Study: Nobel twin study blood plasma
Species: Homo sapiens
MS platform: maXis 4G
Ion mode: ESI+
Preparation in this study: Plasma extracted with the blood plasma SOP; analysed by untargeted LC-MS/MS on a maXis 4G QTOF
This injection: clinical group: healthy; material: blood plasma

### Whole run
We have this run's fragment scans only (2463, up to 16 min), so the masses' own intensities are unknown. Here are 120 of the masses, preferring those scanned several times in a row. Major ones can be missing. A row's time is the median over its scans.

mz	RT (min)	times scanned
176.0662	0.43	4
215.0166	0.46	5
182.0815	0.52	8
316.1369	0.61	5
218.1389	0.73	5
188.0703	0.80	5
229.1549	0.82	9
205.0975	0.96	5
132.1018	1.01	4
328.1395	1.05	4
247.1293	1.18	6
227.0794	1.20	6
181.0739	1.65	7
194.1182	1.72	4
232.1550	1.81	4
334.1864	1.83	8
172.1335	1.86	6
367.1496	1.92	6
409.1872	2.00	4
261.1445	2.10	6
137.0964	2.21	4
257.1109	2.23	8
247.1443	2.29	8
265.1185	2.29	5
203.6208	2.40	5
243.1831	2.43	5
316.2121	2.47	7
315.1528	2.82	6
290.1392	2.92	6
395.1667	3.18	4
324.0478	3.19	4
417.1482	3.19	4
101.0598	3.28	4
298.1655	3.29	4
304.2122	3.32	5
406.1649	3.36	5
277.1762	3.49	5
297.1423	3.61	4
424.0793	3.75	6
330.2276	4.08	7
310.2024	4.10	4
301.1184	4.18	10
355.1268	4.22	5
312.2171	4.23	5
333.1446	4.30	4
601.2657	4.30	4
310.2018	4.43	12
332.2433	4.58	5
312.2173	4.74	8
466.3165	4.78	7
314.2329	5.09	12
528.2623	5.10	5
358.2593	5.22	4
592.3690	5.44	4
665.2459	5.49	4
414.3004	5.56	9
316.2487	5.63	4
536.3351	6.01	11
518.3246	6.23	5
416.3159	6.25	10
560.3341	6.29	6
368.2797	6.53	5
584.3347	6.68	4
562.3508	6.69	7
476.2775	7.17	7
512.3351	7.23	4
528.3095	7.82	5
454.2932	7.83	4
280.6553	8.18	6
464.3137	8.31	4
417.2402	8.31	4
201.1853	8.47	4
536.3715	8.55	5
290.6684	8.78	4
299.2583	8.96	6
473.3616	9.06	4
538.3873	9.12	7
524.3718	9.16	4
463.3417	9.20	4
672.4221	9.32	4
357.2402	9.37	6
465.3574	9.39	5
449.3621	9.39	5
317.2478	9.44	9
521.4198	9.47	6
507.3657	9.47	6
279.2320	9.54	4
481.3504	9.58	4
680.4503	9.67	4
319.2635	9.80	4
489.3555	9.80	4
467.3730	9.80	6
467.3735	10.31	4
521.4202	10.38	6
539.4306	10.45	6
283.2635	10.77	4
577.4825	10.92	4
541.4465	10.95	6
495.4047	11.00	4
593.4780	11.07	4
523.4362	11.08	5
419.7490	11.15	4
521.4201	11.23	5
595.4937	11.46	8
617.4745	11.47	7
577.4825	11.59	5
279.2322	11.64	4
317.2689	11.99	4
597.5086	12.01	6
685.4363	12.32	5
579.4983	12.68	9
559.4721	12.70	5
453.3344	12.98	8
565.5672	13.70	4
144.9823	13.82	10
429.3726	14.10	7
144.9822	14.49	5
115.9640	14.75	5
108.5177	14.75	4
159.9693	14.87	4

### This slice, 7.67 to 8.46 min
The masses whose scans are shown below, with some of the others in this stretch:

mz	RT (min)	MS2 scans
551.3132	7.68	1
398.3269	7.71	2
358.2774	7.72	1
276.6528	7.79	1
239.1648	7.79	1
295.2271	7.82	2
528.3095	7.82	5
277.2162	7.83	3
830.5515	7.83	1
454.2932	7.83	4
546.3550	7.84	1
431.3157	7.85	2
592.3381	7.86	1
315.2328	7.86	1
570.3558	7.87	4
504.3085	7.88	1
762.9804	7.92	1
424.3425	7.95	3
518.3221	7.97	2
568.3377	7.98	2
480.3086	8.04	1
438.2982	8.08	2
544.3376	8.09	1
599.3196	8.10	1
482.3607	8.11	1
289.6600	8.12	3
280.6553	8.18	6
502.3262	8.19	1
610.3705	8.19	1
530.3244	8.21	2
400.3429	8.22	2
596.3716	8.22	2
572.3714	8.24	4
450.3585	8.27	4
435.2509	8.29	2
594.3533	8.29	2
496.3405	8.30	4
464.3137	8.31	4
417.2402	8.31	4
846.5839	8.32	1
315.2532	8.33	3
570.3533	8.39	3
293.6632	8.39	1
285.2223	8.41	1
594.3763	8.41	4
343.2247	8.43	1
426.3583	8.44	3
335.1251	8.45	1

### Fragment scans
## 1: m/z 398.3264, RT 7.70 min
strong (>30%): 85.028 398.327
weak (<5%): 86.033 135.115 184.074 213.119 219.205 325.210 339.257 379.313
Ion formula C23H44NO4+; adduct and structure open.
Annotated peaks: 85.028 C4H5O2+; 398.327 C23H44NO4+ precursor

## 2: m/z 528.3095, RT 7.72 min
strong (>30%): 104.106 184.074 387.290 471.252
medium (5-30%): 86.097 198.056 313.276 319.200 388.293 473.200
Best ion formula, uncertain: C27H47NO7P+.

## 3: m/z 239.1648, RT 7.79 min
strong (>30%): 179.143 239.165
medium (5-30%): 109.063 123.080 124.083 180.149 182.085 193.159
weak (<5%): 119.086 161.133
Ion formula C14H23O3+; adduct and structure open.
Candidates for C14H22O3 [M+H]+, with the chance of each: 10% CC(=O)OC1C(=O)CCC2(C)CCCCC12C; 7% (4,4,6,7-tetramethyl-2-oxo-7-bicyclo[4.2.0]octanyl) acetate, CC(=O)OC1(C)CC2C(=O)CC(C)(C)CC21C; 6% COC1=C2CCCCC2(C)CCC1OC(C)=O; 77% not listed
Annotated peaks: 119.086 C9H11+; 161.133 C12H17+ (loss of C2H6O3); 179.143 C12H19O+ (loss of C2H4O2); 193.159 C13H21O+ (loss of CH2O2); 239.165 C14H23O3+ precursor

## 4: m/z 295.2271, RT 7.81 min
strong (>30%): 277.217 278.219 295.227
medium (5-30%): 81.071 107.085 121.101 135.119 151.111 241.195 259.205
Ion formula C18H31O3+; adduct and structure open. This scan alone may not settle the call.
Annotated peaks: 107.085 C8H11+; 121.101 C9H13+; 241.195 C18H25+ (loss of 3 H2O); 277.217 C18H29O2+ (loss of H2O); 295.227 C18H31O3+ precursor

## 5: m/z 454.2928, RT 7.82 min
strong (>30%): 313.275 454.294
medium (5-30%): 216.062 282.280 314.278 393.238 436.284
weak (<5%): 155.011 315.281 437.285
Level 3: LPE 16:0 | C21H44NO7P | [M+H]+.
Annotated peaks: 282.280 C18H36NO+; 313.275 C19H37O3+; 436.284 C21H43NO6P+ (loss of H2O); 454.294 C21H45NO7P+ precursor

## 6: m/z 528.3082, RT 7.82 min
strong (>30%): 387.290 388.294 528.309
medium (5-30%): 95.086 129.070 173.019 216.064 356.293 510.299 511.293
lysophosphatidylethanolamine; LPE 22:5; C27H46NO7P; [M+H]+.
Annotated peaks: 95.086 C7H11+; 129.070 C10H9+; 216.064 C5H15NO6P+; 387.290 C25H39O3+; 510.299 C27H45NO6P+ (loss of H2O); 528.309 C27H47NO7P+ precursor

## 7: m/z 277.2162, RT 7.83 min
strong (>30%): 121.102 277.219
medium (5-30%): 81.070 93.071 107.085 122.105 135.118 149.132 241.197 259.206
Mass differences fit H2O to 259.206. By mass alone: 149.132 C11H17+, 135.118 C10H15+, 107.085 C8H11+, 93.071 C7H9+, 81.070 C6H9+.

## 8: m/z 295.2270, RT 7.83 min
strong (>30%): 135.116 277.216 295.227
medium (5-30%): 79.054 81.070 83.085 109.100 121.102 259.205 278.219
Ion formula C18H31O3+; adduct and structure open.
Annotated peaks: 79.054 C6H7+; 81.070 C6H9+; 83.085 C6H11+; 121.102 C9H13+; 135.116 C10H15+; 259.205 C18H27O+ (loss of 2 H2O); 277.216 C18H29O2+ (loss of H2O); 295.227 C18H31O3+ precursor

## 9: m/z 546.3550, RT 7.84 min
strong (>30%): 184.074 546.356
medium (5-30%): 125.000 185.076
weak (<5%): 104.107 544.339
Lipid: LPC 20:3 (C28H52NO7P, [M+H]+).
Annotated peaks: 125.000 C2H6O4P+; 184.074 C5H15NO4P+; 546.356 C28H53NO7P+ precursor

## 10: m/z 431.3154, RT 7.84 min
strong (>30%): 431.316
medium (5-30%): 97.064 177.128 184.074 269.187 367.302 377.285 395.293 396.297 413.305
C27H42O4, [M+H]+: CC(CCCC(C)C1CCC2C3C(O)CC4=CC(=O)CCC4(C)C3CCC12C)C(=O)O or an isomer (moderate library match).
Annotated peaks: 97.064 C6H9O+; 177.128 C12H17O+; 377.285 C27H37O+ (loss of 3 H2O); 395.293 C27H39O2+ (loss of 2 H2O); 413.305 C27H41O3+ (loss of H2O); 431.316 C27H43O4+ precursor

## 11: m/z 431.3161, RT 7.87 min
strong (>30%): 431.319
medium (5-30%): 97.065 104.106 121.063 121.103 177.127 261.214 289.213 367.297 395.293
By mass alone: 97.065 C6H9O+.

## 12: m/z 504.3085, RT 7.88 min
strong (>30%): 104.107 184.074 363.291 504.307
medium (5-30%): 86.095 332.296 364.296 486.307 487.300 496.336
Ion formula C25H47NO7P+; adduct and structure open.
Annotated peaks: 104.107 C5H14NO+; 184.074 C5H15NO4P+; 332.296 C22H38NO+; 363.291 C23H39O3+; 504.307 C25H47NO7P+ precursor

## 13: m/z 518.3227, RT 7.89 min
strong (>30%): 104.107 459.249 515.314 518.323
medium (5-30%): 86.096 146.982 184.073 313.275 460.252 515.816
A weak lead: LPC 16:0, C24H50NO7P, [M+Na]+.
Annotated peaks: 86.096 C5H12N+; 104.107 C5H14NO+; 146.982 C2H5NaO4P+; 459.249 C21H41NaO7P+ (loss of C3H9N); 518.323 C24H50NNaO7P+ precursor

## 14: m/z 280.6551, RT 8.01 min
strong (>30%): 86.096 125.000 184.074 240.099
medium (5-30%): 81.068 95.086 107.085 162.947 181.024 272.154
Likely inorganic or metal-containing ion. This scan alone may not settle the call.

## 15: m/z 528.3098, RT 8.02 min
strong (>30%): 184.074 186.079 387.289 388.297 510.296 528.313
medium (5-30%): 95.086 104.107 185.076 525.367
By mass alone: 104.107 C5H14NO+, 95.086 C7H11+.

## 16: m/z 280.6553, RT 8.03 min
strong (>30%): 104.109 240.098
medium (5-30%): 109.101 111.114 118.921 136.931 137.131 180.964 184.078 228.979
Likely inorganic or metal-containing ion. This scan alone may not settle the call.

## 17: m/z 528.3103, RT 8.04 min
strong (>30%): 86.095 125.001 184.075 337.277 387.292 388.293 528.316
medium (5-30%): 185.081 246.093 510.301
Mass differences fit H2O to 510.301, C2H8NO4P to 387.292.

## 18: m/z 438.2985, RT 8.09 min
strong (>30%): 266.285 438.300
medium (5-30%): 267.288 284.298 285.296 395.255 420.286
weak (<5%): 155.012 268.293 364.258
A weak lead: LPE O-16:1, C21H44NO6P, [M+H]+. This scan alone may not settle the call.
Annotated peaks: 155.012 C3H8O5P+; 266.285 C18H36N+; 395.255 C19H40O6P+ (loss of C2H5N); 420.286 C21H43NO5P+ (loss of H2O)

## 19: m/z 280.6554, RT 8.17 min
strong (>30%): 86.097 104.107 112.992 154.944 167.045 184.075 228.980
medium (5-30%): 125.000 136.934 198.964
Likely inorganic or metal-containing ion. This scan alone may not settle the call.

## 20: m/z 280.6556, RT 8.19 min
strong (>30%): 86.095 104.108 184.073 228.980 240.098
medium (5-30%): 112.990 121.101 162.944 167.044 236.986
Likely inorganic or metal-containing ion. This scan alone may not settle the call.

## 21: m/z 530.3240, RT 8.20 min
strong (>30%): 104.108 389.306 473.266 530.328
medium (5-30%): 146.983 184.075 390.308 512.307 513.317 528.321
Ion formula C27H49NO7P+; adduct and structure open.
Annotated peaks: 104.108 C5H14NO+; 184.075 C12H10NO+; 389.306 C25H41O3+; 473.266 C24H42O7P+ (loss of C3H7N)

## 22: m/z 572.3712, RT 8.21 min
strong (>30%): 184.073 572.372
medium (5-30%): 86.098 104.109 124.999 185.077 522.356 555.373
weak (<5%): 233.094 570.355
A weak lead: LPC 22:4, C30H54NO7P, [M+H]+. This scan alone may not settle the call.
Annotated peaks: 124.999 C2H6O4P+; 184.073 C5H15NO4P+; 522.356 C26H53NO7P+ (loss of C4H2); 572.372 C30H55NO7P+ precursor

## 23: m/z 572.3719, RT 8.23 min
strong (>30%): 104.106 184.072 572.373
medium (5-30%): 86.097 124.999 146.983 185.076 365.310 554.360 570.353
Probably LPC 22:4, C30H54NO7P, as [M+H]+.
Annotated peaks: 86.097 C5H12N+; 104.106 C5H14NO+; 554.360 C30H53NO6P+ (loss of H2O); 572.373 C30H55NO7P+ precursor

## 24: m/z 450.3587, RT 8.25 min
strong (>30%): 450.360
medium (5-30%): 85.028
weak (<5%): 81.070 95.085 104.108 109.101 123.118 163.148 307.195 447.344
Best ion formula, uncertain: C27H48NO4+.

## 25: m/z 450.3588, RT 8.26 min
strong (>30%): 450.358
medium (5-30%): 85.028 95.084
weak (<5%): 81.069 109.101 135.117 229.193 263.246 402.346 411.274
Best ion formula, uncertain: C27H48NO4+.

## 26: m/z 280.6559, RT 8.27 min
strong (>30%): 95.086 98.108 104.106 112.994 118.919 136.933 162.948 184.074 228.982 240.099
Likely inorganic or metal-containing ion. This scan alone may not settle the call.

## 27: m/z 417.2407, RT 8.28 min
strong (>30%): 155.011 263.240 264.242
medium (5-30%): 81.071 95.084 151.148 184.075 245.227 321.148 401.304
Best ion formula, uncertain: C21H38O6P+.

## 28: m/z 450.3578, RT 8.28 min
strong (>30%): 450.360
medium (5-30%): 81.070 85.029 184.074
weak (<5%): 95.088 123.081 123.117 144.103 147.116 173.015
[M+H]+ of CAR 20:3, C27H47NO4 (rule-based lipid annotation).
Annotated peaks: 81.070 C6H9+; 85.029 C4H5O2+; 123.081 C8H11O+; 123.117 C9H15+; 144.103 C7H14NO2+; 147.116 C11H15+; 450.360 C27H48NO4+ precursor

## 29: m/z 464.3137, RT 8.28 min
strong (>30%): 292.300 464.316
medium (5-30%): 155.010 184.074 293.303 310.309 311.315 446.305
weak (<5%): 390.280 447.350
A weak lead: LPE O-18:2, C23H46NO6P, [M+H]+.
Annotated peaks: 155.010 C3H8O5P+; 184.074 C5H15NO4P+; 292.300 C20H38N+; 446.305 C23H45NO5P+ (loss of H2O); 464.316 C23H47NO6P+ precursor

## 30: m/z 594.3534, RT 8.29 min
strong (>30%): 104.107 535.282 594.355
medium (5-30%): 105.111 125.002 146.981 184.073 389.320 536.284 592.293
Comes out with scan 23, and the two masses fit one molecule, C30H54NO7P, as [M+H]+ there and [M+Na]+ here. Probably LPC 22:4, C30H54NO7P, as [M+Na]+.
Annotated peaks: 104.107 C5H14NO+; 535.282 C27H45NaO7P+ (loss of C3H9N); 594.355 C30H54NNaO7P+ precursor

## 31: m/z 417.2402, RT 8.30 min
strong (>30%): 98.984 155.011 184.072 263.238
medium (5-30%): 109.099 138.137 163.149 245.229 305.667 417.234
By mass alone: 163.149 C12H19+.

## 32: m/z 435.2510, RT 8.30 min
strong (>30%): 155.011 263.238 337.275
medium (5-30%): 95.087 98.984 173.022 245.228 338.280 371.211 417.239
A weak lead: LPA 18:2, C21H39O7P, [M+H]+.
Annotated peaks: 98.984 H4O4P+; 155.011 C3H8O5P+; 173.022 C3H10O6P+; 263.238 C18H31O+; 337.275 C21H37O3+ (loss of H3PO4)

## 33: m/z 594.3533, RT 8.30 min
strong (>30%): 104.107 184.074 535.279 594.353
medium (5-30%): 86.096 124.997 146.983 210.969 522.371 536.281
Appears at about the same time as scan 23, and together they fit one molecule, C30H54NO7P, as [M+H]+ there and [M+Na]+ here. A weak lead: LPC 22:4, C30H54NO7P, [M+Na]+.
Annotated peaks: 86.096 C5H12N+; 104.107 C5H14NO+; 535.279 C27H45NaO7P+ (loss of C3H9N); 594.353 C30H54NNaO7P+ precursor

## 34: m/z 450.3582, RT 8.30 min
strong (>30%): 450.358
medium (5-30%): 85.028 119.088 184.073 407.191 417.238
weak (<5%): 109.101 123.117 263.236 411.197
By mass alone: 123.117 C9H15+, 109.101 C8H13+.

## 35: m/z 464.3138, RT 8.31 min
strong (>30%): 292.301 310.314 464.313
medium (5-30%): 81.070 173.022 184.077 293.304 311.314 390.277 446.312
Probably LPE O-18:2, C23H46NO6P, as [M+H]+.

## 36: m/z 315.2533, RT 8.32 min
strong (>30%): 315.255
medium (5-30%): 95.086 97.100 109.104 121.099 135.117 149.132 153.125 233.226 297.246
Ion formula C18H35O4+; adduct and structure open.

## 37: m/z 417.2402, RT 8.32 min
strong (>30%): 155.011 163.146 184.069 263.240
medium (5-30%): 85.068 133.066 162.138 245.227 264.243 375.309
Appears at about the same time as scan 32, and the two masses fit one molecule, C21H39O7P, as [M+H]+ there and [M+H-H2O]+ here. That would make the ion C21H38O6P+.

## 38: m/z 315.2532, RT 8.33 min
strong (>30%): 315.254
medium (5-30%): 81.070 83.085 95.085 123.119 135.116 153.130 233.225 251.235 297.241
Ion formula C18H35O4+; adduct and structure open.

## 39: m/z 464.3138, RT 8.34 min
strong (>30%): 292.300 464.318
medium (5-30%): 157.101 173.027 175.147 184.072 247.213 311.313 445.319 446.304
Mass differences fit H2O to 446.304. By mass alone: 157.101 C12H13+.

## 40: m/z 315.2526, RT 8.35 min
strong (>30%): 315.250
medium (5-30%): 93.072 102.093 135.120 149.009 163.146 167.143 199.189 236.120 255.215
No confident match or formula.

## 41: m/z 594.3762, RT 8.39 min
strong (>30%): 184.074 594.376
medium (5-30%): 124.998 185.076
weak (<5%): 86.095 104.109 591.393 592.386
A weak lead: PC 21:1;O, C29H56NO9P, [M+H]+. This scan alone may not settle the call.
Annotated peaks: 184.074 C5H15NO4P+; 594.376 C29H57NO9P+ precursor

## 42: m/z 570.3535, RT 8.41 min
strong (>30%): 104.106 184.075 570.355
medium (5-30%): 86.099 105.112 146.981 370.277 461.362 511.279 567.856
Best ion formula, uncertain: C28H54NNaO7P+. This scan alone may not settle the call.
Annotated peaks: 104.106 C5H14NO+; 146.981 C2H5NaO4P+; 184.075 C12H10NO+; 461.362 C27H50NaO4+; 511.279 C25H45NaO7P+ (loss of C3H9N); 570.355 C28H54NNaO7P+ precursor

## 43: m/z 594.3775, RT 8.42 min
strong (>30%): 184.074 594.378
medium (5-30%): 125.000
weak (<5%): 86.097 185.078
A weak lead: PC 21:1;O, C29H56NO9P, [M+H]+.
Annotated peaks: 125.000 C2H6O4P+; 184.074 C5H15NO4P+; 594.378 C29H57NO9P+ precursor

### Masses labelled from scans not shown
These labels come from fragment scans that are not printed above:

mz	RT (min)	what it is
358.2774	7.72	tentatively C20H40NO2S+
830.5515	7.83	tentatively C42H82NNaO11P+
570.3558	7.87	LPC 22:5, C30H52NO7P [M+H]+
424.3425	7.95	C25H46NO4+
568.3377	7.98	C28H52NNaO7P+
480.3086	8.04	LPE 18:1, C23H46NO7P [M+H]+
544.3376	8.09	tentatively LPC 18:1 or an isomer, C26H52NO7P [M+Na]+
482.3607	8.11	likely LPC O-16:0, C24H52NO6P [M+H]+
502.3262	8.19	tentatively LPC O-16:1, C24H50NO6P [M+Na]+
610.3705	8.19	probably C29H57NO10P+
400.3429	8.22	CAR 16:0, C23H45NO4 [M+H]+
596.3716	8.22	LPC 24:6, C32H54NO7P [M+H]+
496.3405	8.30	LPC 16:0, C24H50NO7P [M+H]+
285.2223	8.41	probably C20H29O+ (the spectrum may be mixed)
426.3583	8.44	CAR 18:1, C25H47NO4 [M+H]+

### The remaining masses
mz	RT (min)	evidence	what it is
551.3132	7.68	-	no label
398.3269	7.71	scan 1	C23H44NO4+
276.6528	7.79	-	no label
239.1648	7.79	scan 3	C14H23O3+
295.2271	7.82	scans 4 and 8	probably C18H31O3+
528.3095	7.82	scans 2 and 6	LPE 22:5, C27H46NO7P [M+H]+
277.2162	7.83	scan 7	no label
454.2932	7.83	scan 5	LPE 16:0, C21H44NO7P [M+H]+
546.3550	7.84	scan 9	LPC 20:3, C28H52NO7P [M+H]+
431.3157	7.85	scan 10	tentatively CC(CCCC(C)C1CCC2C3C(O)CC4=CC(=O)CCC4(C)C3CCC12C)C(=O)O or an isomer, C27H42O4 [M+H]+
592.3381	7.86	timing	probably [M+Na]+ of the molecule that gives 570.3558 (LPC 22:5)
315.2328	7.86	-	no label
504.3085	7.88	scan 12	C25H47NO7P+
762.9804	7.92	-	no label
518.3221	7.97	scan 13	tentatively LPC 16:0, C24H50NO7P [M+Na]+
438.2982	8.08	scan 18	tentatively LPE O-16:1, C21H44NO6P [M+H]+
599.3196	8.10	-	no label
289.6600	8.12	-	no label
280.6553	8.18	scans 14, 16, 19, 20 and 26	probably an inorganic or metal-containing ion
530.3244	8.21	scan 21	C27H49NO7P+
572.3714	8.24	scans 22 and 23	likely LPC 22:4, C30H54NO7P [M+H]+
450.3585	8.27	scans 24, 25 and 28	CAR 20:3, C27H47NO4 [M+H]+
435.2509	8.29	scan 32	tentatively LPA 18:2, C21H39O7P [M+H]+
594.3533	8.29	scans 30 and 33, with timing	probably [M+Na]+ of the molecule that gives 572.3714 (likely LPC 22:4)
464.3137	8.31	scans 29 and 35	likely LPE O-18:2, C23H46NO6P [M+H]+
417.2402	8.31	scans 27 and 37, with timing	probably [M+H-H2O]+ of the molecule that gives 435.2509 (tentatively LPA 18:2)
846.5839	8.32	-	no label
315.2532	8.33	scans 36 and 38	probably C18H35O4+
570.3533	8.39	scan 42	tentatively C28H54NNaO7P+
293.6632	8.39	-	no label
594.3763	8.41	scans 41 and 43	tentatively PC 21:1;O, C29H56NO9P [M+H]+
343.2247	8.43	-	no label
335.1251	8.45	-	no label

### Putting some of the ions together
- At 7.87 min, 2 masses probably come from one molecule, LPC 22:5 (C30H52NO7P): 570.3558 [M+H]+ and 592.3381 [M+Na]+.
- At 8.24 min, 2 masses probably come from one molecule, likely LPC 22:4 (C30H54NO7P): 572.3714 [M+H]+ and 594.3533 [M+Na]+.
- At 8.29 min, 2 masses probably come from one molecule, tentatively LPA 18:2 (C21H39O7P): 435.2509 [M+H]+ and 417.2402 [M+H-H2O]+.